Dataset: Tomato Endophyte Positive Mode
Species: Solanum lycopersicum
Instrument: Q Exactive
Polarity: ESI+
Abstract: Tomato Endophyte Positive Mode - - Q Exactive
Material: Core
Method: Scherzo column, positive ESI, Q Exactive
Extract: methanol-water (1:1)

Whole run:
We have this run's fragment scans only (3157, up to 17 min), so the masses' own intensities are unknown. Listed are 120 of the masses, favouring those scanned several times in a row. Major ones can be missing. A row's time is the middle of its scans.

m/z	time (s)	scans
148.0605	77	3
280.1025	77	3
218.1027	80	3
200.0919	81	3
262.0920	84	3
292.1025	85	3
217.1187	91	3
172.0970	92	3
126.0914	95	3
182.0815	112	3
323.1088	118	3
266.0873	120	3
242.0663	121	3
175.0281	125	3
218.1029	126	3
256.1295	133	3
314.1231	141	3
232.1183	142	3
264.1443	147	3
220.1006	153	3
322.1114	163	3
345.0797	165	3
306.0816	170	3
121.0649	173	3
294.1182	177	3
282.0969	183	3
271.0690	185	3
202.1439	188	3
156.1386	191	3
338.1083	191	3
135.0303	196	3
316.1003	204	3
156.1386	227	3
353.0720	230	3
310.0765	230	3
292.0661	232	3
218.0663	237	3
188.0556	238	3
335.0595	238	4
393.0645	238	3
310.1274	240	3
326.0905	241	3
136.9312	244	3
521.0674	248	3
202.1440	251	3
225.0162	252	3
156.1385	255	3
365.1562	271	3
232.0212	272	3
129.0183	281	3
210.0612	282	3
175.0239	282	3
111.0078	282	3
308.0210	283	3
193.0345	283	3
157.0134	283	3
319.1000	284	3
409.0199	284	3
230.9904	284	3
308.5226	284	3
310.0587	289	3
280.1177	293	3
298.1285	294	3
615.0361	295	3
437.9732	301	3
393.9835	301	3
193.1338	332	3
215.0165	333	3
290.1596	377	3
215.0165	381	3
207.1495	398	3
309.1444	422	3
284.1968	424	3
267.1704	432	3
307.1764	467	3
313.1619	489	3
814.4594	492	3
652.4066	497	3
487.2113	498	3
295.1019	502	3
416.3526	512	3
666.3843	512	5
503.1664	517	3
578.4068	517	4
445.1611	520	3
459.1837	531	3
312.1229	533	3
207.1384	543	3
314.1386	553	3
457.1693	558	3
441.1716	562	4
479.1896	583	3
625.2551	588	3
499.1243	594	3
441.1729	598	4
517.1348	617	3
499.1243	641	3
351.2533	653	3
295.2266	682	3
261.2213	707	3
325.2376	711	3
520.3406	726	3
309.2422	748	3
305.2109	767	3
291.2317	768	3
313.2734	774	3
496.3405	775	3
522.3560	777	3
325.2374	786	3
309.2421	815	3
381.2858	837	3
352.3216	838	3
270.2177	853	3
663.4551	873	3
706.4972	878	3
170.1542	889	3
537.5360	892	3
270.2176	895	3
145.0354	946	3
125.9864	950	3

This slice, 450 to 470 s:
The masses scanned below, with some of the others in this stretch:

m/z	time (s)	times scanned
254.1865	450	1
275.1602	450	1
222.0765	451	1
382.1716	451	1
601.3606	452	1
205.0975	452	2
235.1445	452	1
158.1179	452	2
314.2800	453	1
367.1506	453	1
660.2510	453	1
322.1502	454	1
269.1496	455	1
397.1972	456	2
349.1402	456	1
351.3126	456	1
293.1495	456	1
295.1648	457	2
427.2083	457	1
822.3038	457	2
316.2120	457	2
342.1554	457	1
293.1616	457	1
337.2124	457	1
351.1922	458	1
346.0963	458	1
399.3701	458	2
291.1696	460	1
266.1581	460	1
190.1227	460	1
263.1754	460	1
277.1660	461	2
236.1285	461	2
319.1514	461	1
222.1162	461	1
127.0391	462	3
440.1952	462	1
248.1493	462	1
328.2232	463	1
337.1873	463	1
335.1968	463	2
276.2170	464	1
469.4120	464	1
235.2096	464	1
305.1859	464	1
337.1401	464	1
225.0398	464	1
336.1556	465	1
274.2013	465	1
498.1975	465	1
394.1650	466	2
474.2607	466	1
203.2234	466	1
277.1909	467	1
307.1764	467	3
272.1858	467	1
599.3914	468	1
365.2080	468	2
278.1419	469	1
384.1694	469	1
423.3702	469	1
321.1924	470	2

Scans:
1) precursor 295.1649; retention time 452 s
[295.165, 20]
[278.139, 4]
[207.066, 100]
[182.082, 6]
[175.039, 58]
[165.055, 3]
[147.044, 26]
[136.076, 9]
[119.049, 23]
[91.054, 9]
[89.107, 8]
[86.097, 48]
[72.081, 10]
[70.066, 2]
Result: Ion formula C15H23N2O4+; adduct and structure open.
Annotated peaks:
m/z 295.165 precursor
m/z 207.066 C11H11O4+ loss of C4H12N2
m/z 182.082 C9H12NO3+
m/z 147.044 C9H7O2+
m/z 136.076 C8H10NO+
m/z 119.049 C8H7O+
m/z 91.054 C7H7+
m/z 89.107 C4H13N2+
m/z 86.097 C5H12N+
m/z 72.081 C4H10N+

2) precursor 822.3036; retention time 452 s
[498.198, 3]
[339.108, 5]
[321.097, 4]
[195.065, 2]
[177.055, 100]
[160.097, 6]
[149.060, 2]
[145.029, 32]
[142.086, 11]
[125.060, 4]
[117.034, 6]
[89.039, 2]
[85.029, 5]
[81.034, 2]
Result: Small ions: 160.097 C7H14NO3+, 142.086 C7H12NO2+. Formula: undetermined. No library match.

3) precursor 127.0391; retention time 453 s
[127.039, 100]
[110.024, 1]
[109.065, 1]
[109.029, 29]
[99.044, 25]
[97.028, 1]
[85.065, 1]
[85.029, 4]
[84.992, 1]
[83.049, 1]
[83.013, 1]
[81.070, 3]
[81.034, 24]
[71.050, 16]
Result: Ion formula C6H7O3+; adduct and structure open. Possibly formed in the source.
Annotated peaks:
m/z 127.039 precursor
m/z 109.029 C6H5O2+ loss of H2O
m/z 99.044 C5H7O2+ loss of CO
m/z 97.028 C5H5O2+ loss of CH2O
m/z 85.029 C4H5O2+ loss of C2H2O
m/z 84.992 C3HO3+ loss of C3H6
m/z 83.049 C5H7O+ loss of CO2
m/z 81.034 C5H5O+ loss of CH2O2
m/z 71.050 C4H7O+ loss of C2O2

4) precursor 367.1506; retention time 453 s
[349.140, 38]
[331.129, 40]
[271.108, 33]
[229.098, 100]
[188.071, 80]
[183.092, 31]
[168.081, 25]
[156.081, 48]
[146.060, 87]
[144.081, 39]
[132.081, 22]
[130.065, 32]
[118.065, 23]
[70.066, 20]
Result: [M+H]+ of C17H22N2O7. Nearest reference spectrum 1-beta-D-Glucopyranosyl-L-tryptophan, NC(Cc1cn(C2OC(CO)C(O)C(O)C2O)c2ccccc12)C(=O)O; the fit is partial, so an isomer is as likely.
Annotated peaks:
m/z 229.098 C13H13N2O2+
m/z 188.071 C11H10NO2+
m/z 183.092 C12H11N2+
m/z 168.081 C12H10N+
m/z 156.081 C11H10N+
m/z 146.060 C9H8NO+
m/z 144.081 C10H10N+
m/z 132.081 C9H10N+
m/z 130.065 C9H8N+
m/z 118.065 C8H8N+

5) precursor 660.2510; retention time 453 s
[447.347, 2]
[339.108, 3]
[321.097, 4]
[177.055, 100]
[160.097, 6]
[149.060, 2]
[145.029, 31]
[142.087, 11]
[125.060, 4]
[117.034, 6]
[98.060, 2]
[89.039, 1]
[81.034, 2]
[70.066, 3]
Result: Ion formula probably C29H42NO16+.
Annotated peaks:
m/z 321.097 C16H17O7+
m/z 177.055 C10H9O3+
m/z 160.097 C7H14NO3+
m/z 145.029 C9H5O2+
m/z 142.087 C7H12NO2+
m/z 117.034 C8H5O+

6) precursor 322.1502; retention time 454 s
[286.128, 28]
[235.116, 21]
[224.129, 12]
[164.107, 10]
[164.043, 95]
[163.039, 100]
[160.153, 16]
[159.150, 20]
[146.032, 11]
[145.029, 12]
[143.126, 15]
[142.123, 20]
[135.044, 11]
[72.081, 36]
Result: Ion C13H24NO8+, likely [M+H]+ of C13H23NO8; structure open. A better scan would help confirm this.
Annotated peaks:
m/z 286.128 C13H20NO6+ loss of 2 H2O
m/z 224.129 C12H18NO3+
m/z 164.107 C10H14NO+
m/z 163.039 C9H7O3+
m/z 145.029 C9H5O2+
m/z 142.123 C8H16NO+
m/z 135.044 C8H7O2+
m/z 72.081 C4H10N+
Structure candidates for C13H23NO8 [M+H]+, most likely first:
COC(=O)C(CC(C)C)NC(=O)C1OC(O)C(O)C(O)C1O (in silico) (7%)
COC(=O)C(CC(C)C)NC(=O)C(O)C(O)C(O)C(O)C=O (in silico) (3%)
other (90%)

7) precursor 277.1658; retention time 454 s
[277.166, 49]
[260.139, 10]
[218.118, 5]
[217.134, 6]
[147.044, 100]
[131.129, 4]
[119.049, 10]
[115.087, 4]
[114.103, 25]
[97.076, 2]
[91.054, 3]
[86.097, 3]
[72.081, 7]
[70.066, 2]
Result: [M+H]+ of Coumaroyl agmatine (C14H20N4O2); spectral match. NC(N)=NCCCCNC(=O)C=Cc1ccc(O)cc1.
Annotated peaks:
m/z 277.166 precursor
m/z 260.139 C14H18N3O2+ loss of NH3
m/z 218.118 C13H16NO2+ from *CCCCNC(=O)C=Cc1ccc(O)cc1
m/z 217.134 C13H17N2O+ loss of CH4N2O
m/z 147.044 C9H7O2+ coumaroyl acylium
m/z 131.129 C5H15N4+ from *NCCCCN=C(N)N
m/z 119.049 C8H7O+ from *C=Cc1ccc(O)cc1
m/z 115.087 C5H11N2O+
m/z 114.103 C5H12N3+ from *CCCCN=C(N)N
m/z 91.054 C7H7+ benzyl/tropylium
m/z 72.081 C4H10N+

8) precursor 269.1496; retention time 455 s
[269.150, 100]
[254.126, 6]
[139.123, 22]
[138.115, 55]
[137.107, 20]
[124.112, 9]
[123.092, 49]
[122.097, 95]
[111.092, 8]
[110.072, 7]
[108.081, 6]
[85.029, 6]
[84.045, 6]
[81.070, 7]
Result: Ion formula probably C13H21N2O4+. A better scan would help confirm this.
Annotated peaks:
m/z 269.150 precursor
m/z 139.123 C8H15N2+
m/z 137.107 C8H13N2+
m/z 124.112 C8H14N+
m/z 123.092 C7H11N2+
m/z 122.097 C8H12N+
m/z 111.092 C6H11N2+
m/z 108.081 C7H10N+
m/z 85.029 C4H5O2+
m/z 84.045 C4H6NO+
m/z 81.070 C6H9+

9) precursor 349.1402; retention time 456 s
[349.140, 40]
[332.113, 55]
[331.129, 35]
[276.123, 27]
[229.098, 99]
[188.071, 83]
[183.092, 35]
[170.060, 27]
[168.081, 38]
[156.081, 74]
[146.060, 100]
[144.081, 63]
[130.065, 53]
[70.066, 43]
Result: Comes out with scan 4, and the two masses fit one molecule, C17H22N2O7, as [M+H]+ there and [M+H-H2O]+ here. That would make the ion C17H21N2O6+.
Annotated peaks:
m/z 349.140 precursor
m/z 332.113 C17H18NO6+ loss of NH3
m/z 276.123 C15H18NO4+ loss of C2H3NO2
m/z 229.098 C13H13N2O2+
m/z 188.071 C11H10NO2+
m/z 183.092 C12H11N2+
m/z 170.060 C11H8NO+
m/z 168.081 C12H10N+
m/z 156.081 C11H10N+
m/z 146.060 C9H8NO+
m/z 144.081 C10H10N+
m/z 130.065 C9H8N+

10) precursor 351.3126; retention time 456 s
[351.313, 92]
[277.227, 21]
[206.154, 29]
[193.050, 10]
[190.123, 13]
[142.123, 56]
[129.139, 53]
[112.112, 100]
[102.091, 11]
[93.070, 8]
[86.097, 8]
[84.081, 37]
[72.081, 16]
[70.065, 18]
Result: Ion formula C20H39N4O+; adduct and structure open.
Annotated peaks:
m/z 351.313 precursor
m/z 277.227 C17H29N2O+ loss of C3H10N2
m/z 206.154 C13H20NO+
m/z 190.123 C12H16NO+
m/z 142.123 C8H16NO+
m/z 129.139 C7H17N2+
m/z 112.112 C7H14N+
m/z 102.091 C5H12NO+
m/z 93.070 C7H9+
m/z 86.097 C5H12N+
m/z 84.081 C5H10N+
m/z 72.081 C4H10N+
m/z 70.065 C4H8N+

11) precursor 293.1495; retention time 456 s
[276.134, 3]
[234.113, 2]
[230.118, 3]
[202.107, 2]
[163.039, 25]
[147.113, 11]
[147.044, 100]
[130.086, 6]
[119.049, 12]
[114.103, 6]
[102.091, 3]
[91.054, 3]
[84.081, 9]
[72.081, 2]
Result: Ion C15H21N2O4+, likely [M+H]+ of C15H20N2O4; structure open. Likely class: Cinnamic acids and derivatives.
Annotated peaks:
m/z 163.039 C9H7O3+
m/z 147.113 C6H15N2O2+
m/z 147.044 C9H7O2+
m/z 130.086 C6H12NO2+
m/z 119.049 C8H7O+
m/z 84.081 C5H10N+
Structure candidates for C15H20N2O4 [M+H]+, most likely first:
NC(CCCCNC(=O)C=Cc1ccc(O)cc1)C(=O)O (in silico) (25%)
other (75%)

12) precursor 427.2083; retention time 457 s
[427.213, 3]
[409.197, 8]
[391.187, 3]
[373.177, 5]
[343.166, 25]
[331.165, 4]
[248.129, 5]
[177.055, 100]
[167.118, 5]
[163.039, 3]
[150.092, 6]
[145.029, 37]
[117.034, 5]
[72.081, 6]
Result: Ion C20H31N2O8+, likely [M+H]+ of C20H30N2O8; structure open.
Annotated peaks:
m/z 409.197 C20H29N2O7+ loss of H2O
m/z 373.177 C20H25N2O5+ loss of 3 H2O
m/z 343.166 C19H23N2O4+
m/z 331.165 C18H23N2O4+
m/z 248.129 C14H18NO3+
m/z 177.055 C10H9O3+
m/z 167.118 C9H15N2O+
m/z 150.092 C9H12NO+
m/z 145.029 C9H5O2+
m/z 117.034 C8H5O+
m/z 72.081 C4H10N+
Structure candidates for C20H30N2O8 [M+H]+, most likely first:
COc1cc(C=CC(=O)NCCCCNCC(=O)C(O)C(O)C(O)CO)ccc1O (in silico) (22%)
other (78%)

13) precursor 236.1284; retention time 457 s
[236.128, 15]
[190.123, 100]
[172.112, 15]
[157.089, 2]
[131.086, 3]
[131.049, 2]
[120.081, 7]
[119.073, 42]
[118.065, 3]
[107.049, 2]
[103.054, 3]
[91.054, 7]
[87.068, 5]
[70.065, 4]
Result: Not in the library, but it fragments like a known compound (CC(O)CNC(Cc1ccccc1)C(=O)O) offset by +12.0000 = +C. (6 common, 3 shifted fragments) Likely C13H17NO3, observed as [M+H]+. The scaffold is a hypothesis.
Annotated peaks:
m/z 236.128 precursor
m/z 190.123 C12H16NO+ loss of CH2O2
m/z 172.112 C12H14N+ loss of CH2O2 + H2O
m/z 131.049 C9H7O+
m/z 120.081 C8H10N+
m/z 118.065 C8H8N+
m/z 107.049 C7H7O+
m/z 103.054 C8H7+
m/z 91.054 C7H7+

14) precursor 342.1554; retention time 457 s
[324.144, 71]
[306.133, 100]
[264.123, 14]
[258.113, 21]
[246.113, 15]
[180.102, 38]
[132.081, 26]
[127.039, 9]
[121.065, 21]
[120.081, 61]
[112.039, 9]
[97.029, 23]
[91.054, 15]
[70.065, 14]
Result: Ion C16H24NO7+, likely [M+H]+ of C16H23NO7; structure open.
Annotated peaks:
m/z 324.144 C16H22NO6+ loss of H2O
m/z 306.133 C16H20NO5+ loss of 2 H2O
m/z 264.123 C14H18NO4+ loss of C2H6O3
m/z 258.113 C15H16NO3+
m/z 246.113 C14H16NO3+
m/z 180.102 C10H14NO2+
m/z 132.081 C9H10N+
m/z 127.039 C6H7O3+
m/z 121.065 C8H9O+
m/z 120.081 C8H10N+
m/z 112.039 C5H6NO2+
m/z 97.029 C5H5O2+
m/z 91.054 C7H7+
m/z 70.065 C4H8N+
Structure candidates for C16H23NO7 [M+H]+, most likely first:
COC(=O)C(Cc1ccccc1)NCC(=O)C(O)C(O)C(O)CO (20%)
COC(=O)C(Cc1ccccc1)NCC1(O)OC(CO)C(O)C1O (in silico) (6%)
other (74%)

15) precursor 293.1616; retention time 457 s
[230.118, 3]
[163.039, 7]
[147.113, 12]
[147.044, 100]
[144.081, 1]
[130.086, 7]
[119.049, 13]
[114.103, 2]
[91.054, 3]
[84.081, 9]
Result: Ion C14H21N4O3+, likely [M+H]+ of C14H20N4O3; structure open. Likely class: Cinnamic acids and derivatives.
Annotated peaks:
m/z 163.039 C9H7O3+
m/z 147.113 C6H15N2O2+
m/z 147.044 C9H7O2+
m/z 130.086 C6H12NO2+
m/z 119.049 C8H7O+
m/z 84.081 C5H10N+
Structure candidates for C14H20N4O3 [M+H]+, most likely first:
N=C(N)NCC(O)CCNC(=O)C=Cc1ccc(O)cc1 (27%)
NC(N)=NCCC(O)CNC(=O)C=Cc1ccc(O)cc1 (4%)
other (69%)

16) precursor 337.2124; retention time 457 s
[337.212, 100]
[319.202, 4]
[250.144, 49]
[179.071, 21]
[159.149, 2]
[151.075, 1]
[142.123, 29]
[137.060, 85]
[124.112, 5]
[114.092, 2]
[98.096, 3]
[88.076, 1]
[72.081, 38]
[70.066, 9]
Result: Ion C18H29N2O4+, likely [M+H]+ of C18H28N2O4; structure open. Likely class: Phenols.
Annotated peaks:
m/z 337.212 precursor
m/z 319.202 C18H27N2O3+ loss of H2O
m/z 250.144 C14H20NO3+ loss of C4H9NO
m/z 179.071 C10H11O3+
m/z 142.123 C8H16NO+
m/z 137.060 C8H9O2+
m/z 124.112 C8H14N+
m/z 72.081 C4H10N+
m/z 70.066 C4H8N+

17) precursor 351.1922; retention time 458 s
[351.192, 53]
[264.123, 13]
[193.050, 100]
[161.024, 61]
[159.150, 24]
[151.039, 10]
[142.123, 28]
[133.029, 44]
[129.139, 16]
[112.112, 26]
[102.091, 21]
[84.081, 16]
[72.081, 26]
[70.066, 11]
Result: Ion C18H27N2O5+, likely [M+H]+ of C18H26N2O5; structure open.
Annotated peaks:
m/z 351.192 precursor
m/z 264.123 C14H18NO4+ loss of C4H9NO
m/z 193.050 C10H9O4+
m/z 161.024 C9H5O3+
m/z 159.150 C8H19N2O+
m/z 151.039 C8H7O3+
m/z 142.123 C8H16NO+
m/z 133.029 C8H5O2+
m/z 129.139 C7H17N2+
m/z 112.112 C7H14N+
m/z 102.091 C5H12NO+
m/z 84.081 C5H10N+
m/z 72.081 C4H10N+
m/z 70.066 C4H8N+

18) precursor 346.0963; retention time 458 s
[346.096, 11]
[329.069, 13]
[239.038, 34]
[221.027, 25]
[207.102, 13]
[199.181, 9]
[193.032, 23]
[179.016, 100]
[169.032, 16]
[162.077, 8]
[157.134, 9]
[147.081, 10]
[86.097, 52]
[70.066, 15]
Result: Neutral losses: NH3 to 329.069. Tentative formulas, best first: C14H20NO7S+, score 0.89. Under C14H20NO7S+: assigned ions: 329.069 C14H17O7S+, 239.038 C11H11O4S+, 221.027 C11H9O3S+, 207.102 C12H15O3+, 193.032 C10H9O2S+, 179.016 C9H7O2S+, 169.032 C8H9O2S+, 147.081 C10H11O+, 86.097 C5H12N+, 70.066 C4H8N+. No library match.

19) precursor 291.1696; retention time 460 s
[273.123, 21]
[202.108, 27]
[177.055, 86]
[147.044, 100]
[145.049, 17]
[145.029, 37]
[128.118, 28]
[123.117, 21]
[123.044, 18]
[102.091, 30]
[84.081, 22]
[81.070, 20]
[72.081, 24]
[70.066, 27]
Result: Small ions: 128.118 C6H14N3+, 123.117 C9H15+, 123.044 C7H7O2+, 102.091 C5H12NO+, 84.081 C5H10N+, 81.070 C6H9+, 72.081 C4H10N+, 70.066 C4H8N+. Commonly read as 84.081 (lysine or pipecolate immonium), 70.066 (proline immonium), though other structures fit. Formula: undetermined. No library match.

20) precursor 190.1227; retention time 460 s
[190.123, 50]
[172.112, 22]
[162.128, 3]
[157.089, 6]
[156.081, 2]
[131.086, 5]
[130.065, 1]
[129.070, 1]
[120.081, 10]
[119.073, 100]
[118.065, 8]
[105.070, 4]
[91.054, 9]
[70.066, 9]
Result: Ion formula C12H16NO+; adduct and structure open. Possibly formed in the source.
Annotated peaks:
m/z 190.123 precursor
m/z 172.112 C12H14N+ loss of H2O
m/z 131.086 C10H11+ loss of C2H5NO
m/z 120.081 C8H10N+ loss of C4H6O
m/z 119.073 C8H9N+•
m/z 118.065 C8H8N+ loss of C4H8O
m/z 91.054 C7H7+ loss of C5H9NO
m/z 70.066 C4H8N+

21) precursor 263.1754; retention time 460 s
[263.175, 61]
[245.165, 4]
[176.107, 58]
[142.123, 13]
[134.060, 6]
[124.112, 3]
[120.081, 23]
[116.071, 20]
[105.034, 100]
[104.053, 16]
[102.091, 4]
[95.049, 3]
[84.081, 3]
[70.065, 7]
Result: Ion formula C15H23N2O2+; adduct and structure open. Likely class: Benzene and substituted derivatives.
Annotated peaks:
m/z 263.175 precursor
m/z 245.165 C15H21N2O+ loss of H2O
m/z 176.107 C11H14NO+ loss of C4H9NO
m/z 142.123 C8H16NO+
m/z 134.060 C8H8NO+
m/z 120.081 C8H10N+
m/z 116.071 C5H10NO2+
m/z 105.034 C7H5O+
m/z 102.091 C5H12NO+
m/z 70.065 C4H8N+

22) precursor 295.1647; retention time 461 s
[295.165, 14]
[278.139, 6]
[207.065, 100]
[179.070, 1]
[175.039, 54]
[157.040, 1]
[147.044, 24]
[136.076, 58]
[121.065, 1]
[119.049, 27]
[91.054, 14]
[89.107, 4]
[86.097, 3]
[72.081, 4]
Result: [M+H]+ of C15H22N2O4; best candidate, uncertain: Sinapoylputrescine, COc1cc(C=CC(=O)NCCCCN)cc(OC)c1O.
Annotated peaks:
m/z 295.165 precursor
m/z 278.139 C15H20NO4+ loss of NH3
m/z 207.065 C11H11O4+ loss of C4H12N2
m/z 147.044 C9H7O2+
m/z 136.076 C8H10NO+
m/z 119.049 C8H7O+
m/z 91.054 C7H7+
m/z 72.081 C4H10N+
Structure candidates for C15H22N2O4 [M+H]+, most likely first:
Sinapoylputrescine, COc1cc(C=CC(=O)NCCCCN)cc(OC)c1O (64%)
other (36%)

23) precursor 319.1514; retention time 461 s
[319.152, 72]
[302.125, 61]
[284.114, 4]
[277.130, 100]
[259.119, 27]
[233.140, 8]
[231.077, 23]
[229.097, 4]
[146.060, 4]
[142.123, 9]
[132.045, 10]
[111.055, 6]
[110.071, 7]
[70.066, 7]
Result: Neutral losses: NH3 to 302.125. Tentative formulas, best first: C14H19N6O3+, score 0.72. The first would be C14H18N6O3 as [M+H]+. Under C14H19N6O3+: assigned product ions: 302.125 C14H16N5O3+, 284.114 C14H14N5O2+, 277.130 C13H17N4O3+, 259.119 C13H15N4O2+, 233.140 C12H17N4O+, 231.077 C12H11N2O3+, 146.060 C9H8NO+, 142.123 C8H16NO+, 132.045 C8H6NO+, 111.055 C5H7N2O+, 110.071 C5H8N3+, 70.066 C4H8N+. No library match.

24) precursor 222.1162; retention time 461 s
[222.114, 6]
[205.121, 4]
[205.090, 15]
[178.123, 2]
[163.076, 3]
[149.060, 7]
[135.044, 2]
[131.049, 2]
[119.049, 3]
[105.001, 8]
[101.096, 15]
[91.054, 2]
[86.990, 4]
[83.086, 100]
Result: Ion formula C9H20NO3S+; adduct and structure open. Likely class: Carboxylic acids and derivatives.
Annotated peaks:
m/z 222.114 precursor
m/z 205.090 C9H17O3S+ loss of NH3
m/z 105.001 C3H5O2S+
m/z 101.096 C6H13O+
m/z 83.086 C6H11+

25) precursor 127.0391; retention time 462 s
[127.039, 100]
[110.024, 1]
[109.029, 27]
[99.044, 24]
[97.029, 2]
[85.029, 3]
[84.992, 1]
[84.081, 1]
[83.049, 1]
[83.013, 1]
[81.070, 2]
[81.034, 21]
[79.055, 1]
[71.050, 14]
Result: Ion formula C6H7O3+; adduct and structure open.
Annotated peaks:
m/z 127.039 precursor
m/z 109.029 C6H5O2+ loss of H2O
m/z 99.044 C5H7O2+ loss of CO
m/z 97.029 C5H5O2+ loss of CH2O
m/z 85.029 C4H5O2+ loss of C2H2O
m/z 84.992 C3HO3+ loss of C3H6
m/z 83.049 C5H7O+ loss of CO2
m/z 81.034 C5H5O+ loss of CH2O2
m/z 71.050 C4H7O+ loss of C2O2

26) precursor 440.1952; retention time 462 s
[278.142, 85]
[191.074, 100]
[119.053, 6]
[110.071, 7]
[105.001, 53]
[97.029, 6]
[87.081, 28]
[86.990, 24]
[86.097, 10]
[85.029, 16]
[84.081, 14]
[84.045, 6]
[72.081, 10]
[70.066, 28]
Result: Neutral losses: C6H10O5 to 278.142. Tentative formulas, best first: C18H34NO9S+, score 0.58. Under C18H34NO9S+: assigned product ions: 278.142 C12H24NO4S+, 191.074 C8H15O3S+, 119.053 C5H11OS+, 105.001 C3H5O2S+, 97.029 C5H5O2+, 87.081 C5H11O+, 86.990 C3H3OS+, 85.029 C4H5O2+. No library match.

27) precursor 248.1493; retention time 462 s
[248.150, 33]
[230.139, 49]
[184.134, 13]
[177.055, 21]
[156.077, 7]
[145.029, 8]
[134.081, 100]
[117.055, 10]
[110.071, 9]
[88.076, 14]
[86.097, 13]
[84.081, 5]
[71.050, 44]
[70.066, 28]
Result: Ion C11H22NO5+, likely [M+H]+ of C11H21NO5; structure open.
Annotated peaks:
m/z 248.150 precursor
m/z 230.139 C11H20NO4+ loss of H2O
m/z 184.134 C10H18NO2+ loss of CH2O2 + H2O
m/z 134.081 C5H12NO3+
m/z 117.055 C5H9O3+
m/z 88.076 C4H10NO+
m/z 86.097 C5H12N+
m/z 84.081 C5H10N+
m/z 71.050 C4H7O+
m/z 70.066 C4H8N+

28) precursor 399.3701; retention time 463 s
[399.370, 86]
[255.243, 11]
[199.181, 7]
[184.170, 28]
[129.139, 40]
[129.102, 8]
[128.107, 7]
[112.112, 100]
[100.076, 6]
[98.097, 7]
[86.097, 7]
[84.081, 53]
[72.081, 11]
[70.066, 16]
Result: Ion C22H47N4O2+, likely [M+H]+ of C22H46N4O2; structure open.
Annotated peaks:
m/z 399.370 precursor
m/z 255.243 C15H31N2O+
m/z 199.181 C11H23N2O+
m/z 184.170 C11H22NO+
m/z 129.139 C7H17N2+
m/z 129.102 C6H13N2O+
m/z 128.107 C7H14NO+
m/z 112.112 C7H14N+
m/z 100.076 C5H10NO+
m/z 98.097 C6H12N+
m/z 86.097 C5H12N+
m/z 84.081 C5H10N+
m/z 72.081 C4H10N+
m/z 70.066 C4H8N+

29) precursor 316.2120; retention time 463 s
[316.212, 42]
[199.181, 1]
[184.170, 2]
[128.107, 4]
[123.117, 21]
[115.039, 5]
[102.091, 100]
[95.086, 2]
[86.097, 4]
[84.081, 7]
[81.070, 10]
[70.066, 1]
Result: Ion C16H30NO5+, likely [M+H]+ of C16H29NO5; structure open. Likely class: Fatty Acyls.
Annotated peaks:
m/z 316.212 precursor
m/z 123.117 C9H15+
m/z 115.039 C5H7O3+
m/z 102.091 C5H12NO+
m/z 84.081 C5H10N+
m/z 81.070 C6H9+
Structure candidates for C16H29NO5 [M+H]+, most likely first:
COC(=O)CCC(=O)OCCN1C(C)(C)CC(O)CC1(C)C (11%)
CC1(C)CC(OC(=O)CCCC(=O)O)CC(C)(C)N1CCO (in silico) (3%)
COC(=O)CCC(=O)OC1CC(C)(C)N(CCO)C(C)(C)C1 (in silico) (3%)
other (83%)

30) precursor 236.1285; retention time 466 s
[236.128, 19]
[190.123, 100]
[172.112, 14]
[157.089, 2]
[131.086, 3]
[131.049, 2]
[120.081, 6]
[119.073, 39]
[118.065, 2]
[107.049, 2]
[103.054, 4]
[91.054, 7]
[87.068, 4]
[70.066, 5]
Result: Ion C13H18NO3+, likely [M+H]+ of C13H17NO3; structure open.
Annotated peaks:
m/z 236.128 precursor
m/z 190.123 C12H16NO+ loss of CH2O2
m/z 172.112 C12H14N+ loss of CH2O2 + H2O
m/z 120.081 C8H10N+
m/z 119.073 C8H9N+•
m/z 103.054 C8H7+
m/z 91.054 C7H7+
m/z 70.066 C4H8N+
Structure candidates for C13H17NO3 [M+H]+, most likely first:
CC(=O)C(C)NC(Cc1ccccc1)C(=O)O (in silico) (19%)
other (81%)

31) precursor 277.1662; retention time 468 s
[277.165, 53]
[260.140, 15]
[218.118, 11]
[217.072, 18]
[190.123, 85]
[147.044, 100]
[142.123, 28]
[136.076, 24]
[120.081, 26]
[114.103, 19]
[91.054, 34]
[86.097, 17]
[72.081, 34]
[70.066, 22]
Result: [M+H]+ of C14H20N4O2; probably Coumaroyl agmatine, NC(N)=NCCCCNC(=O)C=Cc1ccc(O)cc1 or a near isomer.
Annotated peaks:
m/z 277.165 precursor
m/z 260.140 C14H18N3O2+ loss of NH3
m/z 218.118 C13H16NO2+ loss of CH5N3
m/z 190.123 C12H16NO+ loss of C2H5N3O
m/z 147.044 C9H7O2+
m/z 142.123 C8H16NO+
m/z 136.076 C8H10NO+
m/z 120.081 C8H10N+
m/z 114.103 C5H12N3+
m/z 91.054 C7H7+
m/z 86.097 C5H12N+
m/z 72.081 C4H10N+
m/z 70.066 C4H8N+
Structure candidates for C14H20N4O2 [M+H]+, most likely first:
Coumaroyl agmatine, NC(N)=NCCCCNC(=O)C=Cc1ccc(O)cc1 (45%)
NC(N)=NCCCCNC(=O)C=Cc1cccc(O)c1 (in silico) (3%)
other (52%)

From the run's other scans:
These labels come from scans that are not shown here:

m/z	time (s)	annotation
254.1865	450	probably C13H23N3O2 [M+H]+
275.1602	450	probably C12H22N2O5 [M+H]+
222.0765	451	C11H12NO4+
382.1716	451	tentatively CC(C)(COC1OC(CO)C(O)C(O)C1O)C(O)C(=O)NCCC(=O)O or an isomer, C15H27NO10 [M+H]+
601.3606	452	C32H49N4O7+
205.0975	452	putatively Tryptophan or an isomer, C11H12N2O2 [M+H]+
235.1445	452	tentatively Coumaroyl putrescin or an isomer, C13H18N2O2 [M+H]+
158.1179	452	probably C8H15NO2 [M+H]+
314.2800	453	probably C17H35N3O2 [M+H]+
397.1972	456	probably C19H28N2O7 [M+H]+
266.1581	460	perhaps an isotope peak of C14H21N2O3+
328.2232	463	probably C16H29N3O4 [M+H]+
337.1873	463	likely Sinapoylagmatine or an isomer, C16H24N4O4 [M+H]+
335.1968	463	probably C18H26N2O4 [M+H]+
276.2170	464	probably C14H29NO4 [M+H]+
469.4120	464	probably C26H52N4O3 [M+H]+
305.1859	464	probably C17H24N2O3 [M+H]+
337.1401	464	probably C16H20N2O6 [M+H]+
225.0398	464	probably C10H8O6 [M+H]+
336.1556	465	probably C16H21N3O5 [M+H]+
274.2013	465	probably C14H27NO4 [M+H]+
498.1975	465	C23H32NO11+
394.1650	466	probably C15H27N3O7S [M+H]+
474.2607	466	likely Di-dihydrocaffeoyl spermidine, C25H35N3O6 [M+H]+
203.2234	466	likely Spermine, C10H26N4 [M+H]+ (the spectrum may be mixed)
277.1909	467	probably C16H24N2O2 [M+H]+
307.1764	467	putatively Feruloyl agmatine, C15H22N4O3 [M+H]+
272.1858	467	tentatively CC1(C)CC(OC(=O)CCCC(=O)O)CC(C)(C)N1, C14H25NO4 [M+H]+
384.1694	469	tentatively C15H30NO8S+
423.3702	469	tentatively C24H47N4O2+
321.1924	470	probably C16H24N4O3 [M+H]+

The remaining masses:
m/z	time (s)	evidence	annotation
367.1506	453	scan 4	tentatively 1-beta-D-Glucopyranosyl-L-tryptophan or an isomer, C17H22N2O7 [M+H]+
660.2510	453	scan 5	tentatively C29H42NO16+
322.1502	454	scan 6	probably C13H23NO8 [M+H]+
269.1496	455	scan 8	tentatively C13H21N2O4+
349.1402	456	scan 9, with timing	probably [M+H-H2O]+ of the molecule that gives 367.1506 (tentatively 1-beta-D-Glucopyranosyl-L-tryptophan or an isomer)
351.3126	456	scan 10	C20H39N4O+
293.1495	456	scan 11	probably C15H20N2O4 [M+H]+
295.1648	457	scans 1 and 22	tentatively Sinapoylputrescine, C15H22N2O4 [M+H]+
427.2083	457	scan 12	probably C20H30N2O8 [M+H]+
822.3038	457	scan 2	no label
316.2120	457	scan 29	probably C16H29NO5 [M+H]+
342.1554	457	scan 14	probably C16H23NO7 [M+H]+
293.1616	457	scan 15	probably C14H20N4O3 [M+H]+
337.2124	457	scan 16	probably C18H28N2O4 [M+H]+
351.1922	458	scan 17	probably C18H26N2O5 [M+H]+
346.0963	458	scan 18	no label
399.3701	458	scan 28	probably C22H46N4O2 [M+H]+
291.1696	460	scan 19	no label
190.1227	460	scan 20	C12H16NO+
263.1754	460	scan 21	C15H23N2O2+
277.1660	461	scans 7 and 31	putatively Coumaroyl agmatine, C14H20N4O2 [M+H]+
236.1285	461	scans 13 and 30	probably C13H17NO3 [M+H]+
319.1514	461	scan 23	no label
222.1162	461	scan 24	C9H20NO3S+
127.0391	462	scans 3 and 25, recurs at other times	C6H7O3+ (perhaps background, or a peak's tail)
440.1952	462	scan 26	no label
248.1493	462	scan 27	probably C11H21NO5 [M+H]+
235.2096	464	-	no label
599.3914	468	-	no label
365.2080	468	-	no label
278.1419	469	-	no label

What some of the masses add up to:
- At 453 s, 2 masses probably come from one molecule, tentatively 1-beta-D-Glucopyranosyl-L-tryptophan or an isomer (C17H22N2O7): 367.1506 [M+H]+ and 349.1402 [M+H-H2O]+.